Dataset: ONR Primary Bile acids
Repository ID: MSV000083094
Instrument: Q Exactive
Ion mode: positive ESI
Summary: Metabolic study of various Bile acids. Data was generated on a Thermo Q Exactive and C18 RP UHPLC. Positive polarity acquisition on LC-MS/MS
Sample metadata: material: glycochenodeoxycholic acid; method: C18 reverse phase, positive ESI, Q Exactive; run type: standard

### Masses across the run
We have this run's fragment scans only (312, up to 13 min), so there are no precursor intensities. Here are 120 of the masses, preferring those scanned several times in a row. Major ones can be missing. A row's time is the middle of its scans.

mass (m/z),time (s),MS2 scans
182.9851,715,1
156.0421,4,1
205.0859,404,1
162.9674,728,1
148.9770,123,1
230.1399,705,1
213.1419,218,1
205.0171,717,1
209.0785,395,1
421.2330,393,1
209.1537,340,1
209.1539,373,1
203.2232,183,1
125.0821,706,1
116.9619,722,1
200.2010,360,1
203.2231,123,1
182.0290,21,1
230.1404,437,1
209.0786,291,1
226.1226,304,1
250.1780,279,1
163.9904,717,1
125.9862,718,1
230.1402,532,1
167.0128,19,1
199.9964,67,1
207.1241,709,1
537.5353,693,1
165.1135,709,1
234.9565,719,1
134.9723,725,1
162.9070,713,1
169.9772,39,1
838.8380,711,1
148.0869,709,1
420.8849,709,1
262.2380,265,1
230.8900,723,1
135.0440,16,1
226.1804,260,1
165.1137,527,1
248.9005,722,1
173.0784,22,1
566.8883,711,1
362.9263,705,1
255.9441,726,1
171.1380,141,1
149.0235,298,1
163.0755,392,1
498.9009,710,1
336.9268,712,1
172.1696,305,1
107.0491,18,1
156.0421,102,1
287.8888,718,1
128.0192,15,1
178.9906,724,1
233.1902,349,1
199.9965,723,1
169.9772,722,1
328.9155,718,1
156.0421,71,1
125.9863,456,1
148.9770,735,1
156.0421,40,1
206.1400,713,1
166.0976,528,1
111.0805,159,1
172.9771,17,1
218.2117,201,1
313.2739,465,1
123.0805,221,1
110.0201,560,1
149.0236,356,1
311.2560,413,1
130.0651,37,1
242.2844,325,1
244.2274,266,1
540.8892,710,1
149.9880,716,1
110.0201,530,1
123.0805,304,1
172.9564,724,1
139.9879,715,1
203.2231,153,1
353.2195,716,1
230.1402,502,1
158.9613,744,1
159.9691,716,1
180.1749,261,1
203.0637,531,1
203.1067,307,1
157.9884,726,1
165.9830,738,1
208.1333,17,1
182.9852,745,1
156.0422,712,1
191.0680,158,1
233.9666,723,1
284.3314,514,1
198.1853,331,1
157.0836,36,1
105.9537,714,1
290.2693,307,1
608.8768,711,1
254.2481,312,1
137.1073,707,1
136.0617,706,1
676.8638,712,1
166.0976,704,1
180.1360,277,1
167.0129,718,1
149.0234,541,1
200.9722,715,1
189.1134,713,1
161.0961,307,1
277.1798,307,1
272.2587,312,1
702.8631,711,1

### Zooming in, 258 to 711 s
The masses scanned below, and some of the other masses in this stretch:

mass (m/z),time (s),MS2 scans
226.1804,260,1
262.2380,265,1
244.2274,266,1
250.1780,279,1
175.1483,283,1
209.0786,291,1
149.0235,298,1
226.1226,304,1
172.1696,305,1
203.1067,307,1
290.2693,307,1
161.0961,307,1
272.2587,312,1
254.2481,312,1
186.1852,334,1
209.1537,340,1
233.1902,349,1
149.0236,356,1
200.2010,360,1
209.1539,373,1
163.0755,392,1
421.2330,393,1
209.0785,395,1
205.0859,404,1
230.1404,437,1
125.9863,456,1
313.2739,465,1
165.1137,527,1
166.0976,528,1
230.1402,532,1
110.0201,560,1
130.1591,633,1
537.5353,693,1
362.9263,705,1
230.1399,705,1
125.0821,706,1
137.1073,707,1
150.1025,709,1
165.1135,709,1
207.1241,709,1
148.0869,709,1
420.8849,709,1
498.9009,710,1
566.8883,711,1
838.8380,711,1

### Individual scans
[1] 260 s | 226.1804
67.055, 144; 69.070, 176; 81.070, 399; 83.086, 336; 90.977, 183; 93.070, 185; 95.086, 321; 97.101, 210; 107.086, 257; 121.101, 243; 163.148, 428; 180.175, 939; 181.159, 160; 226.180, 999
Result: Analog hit: FA 13:1;O2 | [M+H-H2O]+ | delta -0.9840 | +HN -O. (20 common, 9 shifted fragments) Ion formula C13H24NO2+. Reads as O replaced by NH (such as acid to amide). The formula is firmer than the structure.
Annotated peaks:
  226.180: C13H24NO2+ (precursor)
  181.159: C12H21O+ loss of CH3NO
  180.175: C12H22N+ loss of CH2O2
  163.148: C12H19+ loss of CH5NO2
  121.101: C9H13+
  107.086: C8H11+
  97.101: C7H13+
  95.086: C7H11+
  93.070: C7H9+
  83.086: C6H11+
  81.070: C6H9+
  69.070: C5H9+
  67.055: C5H7+

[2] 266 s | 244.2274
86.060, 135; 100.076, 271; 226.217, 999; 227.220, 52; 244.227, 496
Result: Likely formula C14H29NO2 ([M+H]+, ion C14H30NO2+).
Annotated peaks:
  244.227: C14H30NO2+ (precursor)
  226.217: C14H28NO+ loss of H2O
  100.076: C5H10NO+
  86.060: C4H8NO+

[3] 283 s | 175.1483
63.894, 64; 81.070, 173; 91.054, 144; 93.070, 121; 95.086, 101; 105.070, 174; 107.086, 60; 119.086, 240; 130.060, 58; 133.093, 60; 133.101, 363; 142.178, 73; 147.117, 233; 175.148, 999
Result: The ion is C13H19+.
Possible structures for C13H20O [M+H-H2O]+ (probability):
  2,5,5-trimethyl-1,3,6,7-tetrahydronaphthalen-2-ol, CC1(O)CC=C2C(=CCCC2(C)C)C1: 12%
  CC1=CC2=CC(O)CC(C)(C)C2CC1 (in silico): 3%
  other: 85%
Annotated peaks:
  175.148: C13H19+ (precursor)
  147.117: C11H15+ loss of C2H4
  133.101: C10H13+ loss of C3H6
  119.086: C9H11+ loss of C4H8
  107.086: C8H11+ loss of C5H8
  105.070: C8H9+ loss of C5H10
  95.086: C7H11+ loss of C6H8
  93.070: C7H9+ loss of C6H10
  91.054: C7H7+ loss of C6H12
  81.070: C6H9+ loss of C7H10

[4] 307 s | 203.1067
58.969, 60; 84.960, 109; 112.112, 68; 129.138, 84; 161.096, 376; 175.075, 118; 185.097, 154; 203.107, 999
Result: Likely formula C13H14O2 ([M+H]+, ion C13H15O2+).
Possible structures for C13H14O2 [M+H]+ (probability):
  octadecanoyl-[ACP], C=C(C)C1Cc2cc(C(C)=O)ccc2O1: 20%
  other: 80%
Annotated peaks:
  203.107: C13H15O2+ (precursor)
  185.097: C13H13O+ loss of H2O
  175.075: C11H11O2+ loss of C2H4
  161.096: C11H13O+ loss of C2H2O

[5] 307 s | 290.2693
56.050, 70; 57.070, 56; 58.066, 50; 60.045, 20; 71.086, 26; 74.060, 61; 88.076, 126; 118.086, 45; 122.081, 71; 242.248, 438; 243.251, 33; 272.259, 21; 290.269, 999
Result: The ion is C16H36NO3+. Likely class: Organonitrogen compounds.
Annotated peaks:
  290.269: C16H36NO3+ (precursor)
  272.259: C16H34NO2+ loss of H2O
  242.248: C15H32NO+ loss of CH4O2
  122.081: C4H12NO3+
  118.086: C5H12NO2+
  88.076: C4H10NO+
  74.060: C3H8NO+
  71.086: C5H11+
  60.045: C2H6NO+
  58.066: C3H8N+
  57.070: C4H9+
  56.050: C3H6N+

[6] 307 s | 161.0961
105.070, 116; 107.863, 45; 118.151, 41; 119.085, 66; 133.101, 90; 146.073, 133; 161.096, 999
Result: The ion is C11H13O+.
Annotated peaks:
  161.096: C11H13O+ (precursor)
  146.073: C10H10O+•
  133.101: C10H13+ loss of CO
  119.085: C9H11+ loss of C2H2O
  105.070: C8H9+ loss of C3H4O

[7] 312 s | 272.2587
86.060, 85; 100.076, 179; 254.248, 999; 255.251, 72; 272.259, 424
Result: Likely formula C16H33NO2 ([M+H]+, ion C16H34NO2+).
Possible structures for C16H33NO2 [M+H]+ (probability):
  CCCCCCCCCCCCN1CCOC(O)C1 (in silico): 11%
  other: 89%
Annotated peaks:
  272.259: C16H34NO2+ (precursor)
  254.248: C16H32NO+ loss of H2O
  100.076: C5H10NO+
  86.060: C4H8NO+

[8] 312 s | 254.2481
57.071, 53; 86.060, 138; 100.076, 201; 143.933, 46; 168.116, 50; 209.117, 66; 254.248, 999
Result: Appears at about the same time as scan 7, and together they fit one molecule, C16H33NO2, as [M+H]+ there and [M+H-H2O]+ here. So this ion is probably C16H32NO+.
Annotated peaks:
  254.248: C16H32NO+ (precursor)
  100.076: C5H10NO+
  86.060: C4H8NO+
  57.071: C4H9+

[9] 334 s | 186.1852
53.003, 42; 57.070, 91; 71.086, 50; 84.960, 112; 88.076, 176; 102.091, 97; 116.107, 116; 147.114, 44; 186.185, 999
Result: Likely formula C11H23NO ([M+H]+, ion C11H24NO+).
Annotated peaks:
  186.185: C11H24NO+ (precursor)
  116.107: C6H14NO+ loss of C5H10
  102.091: C5H12NO+ loss of C6H12
  88.076: C4H10NO+ loss of C7H14
  71.086: C5H11+
  57.070: C4H9+

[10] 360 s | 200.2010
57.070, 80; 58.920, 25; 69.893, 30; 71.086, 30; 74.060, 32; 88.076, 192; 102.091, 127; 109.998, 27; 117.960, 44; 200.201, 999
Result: Likely formula C12H25NO ([M+H]+, ion C12H26NO+). Likely class: Fatty Acyls.
Possible structures for C12H25NO [M+H]+ (probability):
  Dodecanamide, CCCCCCCCCCCC(N)=O: 38%
  N,N-Dimethyldecanamide, CCCCCCCCCC(=O)N(C)C: 6%
  other: 56%
Annotated peaks:
  200.201: C12H26NO+ (precursor)
  102.091: C5H12NO+ loss of C7H14
  88.076: C4H10NO+
  74.060: C3H8NO+
  71.086: C5H11+
  57.070: C4H9+

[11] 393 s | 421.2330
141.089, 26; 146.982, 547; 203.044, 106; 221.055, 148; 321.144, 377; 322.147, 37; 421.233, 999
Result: Likely formula C18H39O7P ([M+Na]+, ion C18H39NaO7P+). Likely class: Organic phosphoric acids and derivatives.
Possible structures for C18H39O7P [M+Na]+ (probability):
  Tri(butoxyethyl)phosphate, CCCCOCCOP(=O)(OCCOCCCC)OCCOCCCC: 17%
  other: 83%
Annotated peaks:
  421.233: C18H39NaO7P+ (precursor)
  321.144: C12H27NaO6P+
  221.055: C6H15NaO5P+
  203.044: C6H13NaO4P+
  146.982: C2H5NaO4P+
  141.089: C6H14NaO2+

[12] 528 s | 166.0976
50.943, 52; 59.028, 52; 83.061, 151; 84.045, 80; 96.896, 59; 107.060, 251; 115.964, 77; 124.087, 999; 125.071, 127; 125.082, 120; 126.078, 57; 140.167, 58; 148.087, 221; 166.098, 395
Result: Likely formula C8H11N3O ([M+H]+, ion C8H12N3O+).
Annotated peaks:
  166.098: C8H12N3O+ (precursor)
  148.087: C8H10N3+ loss of H2O
  125.071: C6H9N2O+ loss of C2H3N
  124.087: C6H10N3+ loss of C2H2O
  107.060: C6H7N2+ loss of C2H5NO
  84.045: C4H6NO+ loss of C4H6N2
  83.061: C4H7N2+ loss of C4H5NO

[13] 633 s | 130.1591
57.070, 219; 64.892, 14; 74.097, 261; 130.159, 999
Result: The ion is C8H20N+. Likely class: Organonitrogen compounds.
Annotated peaks:
  130.159: C8H20N+ (precursor)
  74.097: C4H12N+ loss of C4H8
  57.070: C4H9+ loss of C4H11N

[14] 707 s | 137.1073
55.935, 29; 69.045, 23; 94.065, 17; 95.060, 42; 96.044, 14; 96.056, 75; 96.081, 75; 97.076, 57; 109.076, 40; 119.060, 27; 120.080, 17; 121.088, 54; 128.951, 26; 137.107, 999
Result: The ion is C8H13N2+.
Annotated peaks:
  137.107: C8H13N2+ (precursor)
  121.088: C8H11N+•
  120.080: C8H10N+ loss of NH3
  109.076: C6H9N2+ loss of C2H4
  97.076: C5H9N2+ loss of C3H4
  96.081: C6H10N+ loss of C2H3N
  95.060: C5H7N2+ loss of C3H6
  94.065: C6H8N+ loss of C2H5N
  69.045: C3H5N2+ loss of C5H8

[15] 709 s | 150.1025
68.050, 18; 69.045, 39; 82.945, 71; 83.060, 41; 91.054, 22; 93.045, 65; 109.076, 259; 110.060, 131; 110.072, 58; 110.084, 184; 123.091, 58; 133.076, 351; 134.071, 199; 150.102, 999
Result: The ion is C8H12N3+.
Annotated peaks:
  150.102: C8H12N3+ (precursor)
  134.071: C7H8N3+ loss of CH4
  133.076: C8H9N2+ loss of NH3
  123.091: C7H11N2+ loss of HCN
  110.072: C5H8N3+ loss of C3H4
  109.076: C6H9N2+ loss of C2H3N
  93.045: C5H5N2+ loss of C3H7N
  91.054: C7H7+ loss of CH5N3
  83.060: C4H7N2+ loss of C4H5N
  69.045: C3H5N2+ loss of C5H7N
  68.050: C4H6N+ loss of C4H6N2

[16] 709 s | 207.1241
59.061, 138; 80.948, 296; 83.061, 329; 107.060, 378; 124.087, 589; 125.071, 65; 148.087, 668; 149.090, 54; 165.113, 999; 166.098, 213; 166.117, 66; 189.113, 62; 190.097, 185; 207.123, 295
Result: The ion is C10H15N4O+.
Annotated peaks:
  207.123: C10H15N4O+ (precursor)
  190.097: C10H12N3O+ loss of NH3
  189.113: C10H13N4+ loss of H2O
  166.098: C8H12N3O+ loss of C2H3N
  165.113: C8H13N4+ loss of C2H2O
  148.087: C8H10N3+ loss of C2H5NO
  125.071: C6H9N2O+ loss of C4H6N2
  124.087: C6H10N3+ loss of C4H5NO
  107.060: C6H7N2+
  83.061: C4H7N2+
  59.061: C2H7N2+

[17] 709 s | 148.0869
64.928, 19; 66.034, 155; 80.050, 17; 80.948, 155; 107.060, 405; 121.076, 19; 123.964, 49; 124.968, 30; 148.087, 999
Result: The ion is C8H10N3+.
Annotated peaks:
  148.087: C8H10N3+ (precursor)
  121.076: C7H9N2+ loss of HCN
  107.060: C6H7N2+ loss of C2H3N
  80.050: C5H6N+ loss of C3H4N2
  66.034: C4H4N+ loss of C4H6N2

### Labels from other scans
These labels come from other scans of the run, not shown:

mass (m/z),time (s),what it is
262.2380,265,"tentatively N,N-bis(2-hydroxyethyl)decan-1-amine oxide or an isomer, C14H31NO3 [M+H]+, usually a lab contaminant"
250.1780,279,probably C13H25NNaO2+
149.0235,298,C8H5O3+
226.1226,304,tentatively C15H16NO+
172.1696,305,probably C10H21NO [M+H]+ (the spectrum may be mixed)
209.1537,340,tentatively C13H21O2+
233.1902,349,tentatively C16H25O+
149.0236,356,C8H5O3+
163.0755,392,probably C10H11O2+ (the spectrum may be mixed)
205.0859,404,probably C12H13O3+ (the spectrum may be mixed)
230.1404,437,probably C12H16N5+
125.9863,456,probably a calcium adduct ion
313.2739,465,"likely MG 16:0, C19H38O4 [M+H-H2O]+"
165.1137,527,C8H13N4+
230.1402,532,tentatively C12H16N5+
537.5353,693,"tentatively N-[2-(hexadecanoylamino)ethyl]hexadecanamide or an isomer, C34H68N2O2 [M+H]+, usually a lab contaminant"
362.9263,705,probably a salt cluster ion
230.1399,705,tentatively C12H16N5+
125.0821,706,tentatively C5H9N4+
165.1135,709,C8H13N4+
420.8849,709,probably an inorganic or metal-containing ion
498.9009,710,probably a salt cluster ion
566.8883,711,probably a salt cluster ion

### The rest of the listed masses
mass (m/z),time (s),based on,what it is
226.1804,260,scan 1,C13H24NO2+
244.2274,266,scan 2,probably C14H29NO2 [M+H]+
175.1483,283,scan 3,C13H19+
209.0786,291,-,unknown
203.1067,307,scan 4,probably C13H14O2 [M+H]+
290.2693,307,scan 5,C16H36NO3+
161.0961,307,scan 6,C11H13O+
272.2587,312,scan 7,probably C16H33NO2 [M+H]+
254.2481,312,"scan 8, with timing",probably [M+H-H2O]+ of the molecule that gives 272.2587 (C16H33NO2)
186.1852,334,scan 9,probably C11H23NO [M+H]+
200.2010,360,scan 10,probably C12H25NO [M+H]+
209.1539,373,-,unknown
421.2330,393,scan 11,probably C18H39O7P [M+Na]+
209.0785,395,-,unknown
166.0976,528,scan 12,probably C8H11N3O [M+H]+
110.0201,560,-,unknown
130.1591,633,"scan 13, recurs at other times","C8H20N+ (perhaps background, or a peak's tail)"
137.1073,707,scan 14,C8H13N2+
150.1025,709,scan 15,C8H12N3+
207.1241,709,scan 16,C10H15N4O+
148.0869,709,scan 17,C8H10N3+
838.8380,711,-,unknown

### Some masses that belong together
- At 312 s, 2 masses probably come from one molecule, C16H33NO2: 272.2587 [M+H]+ and 254.2481 [M+H-H2O]+.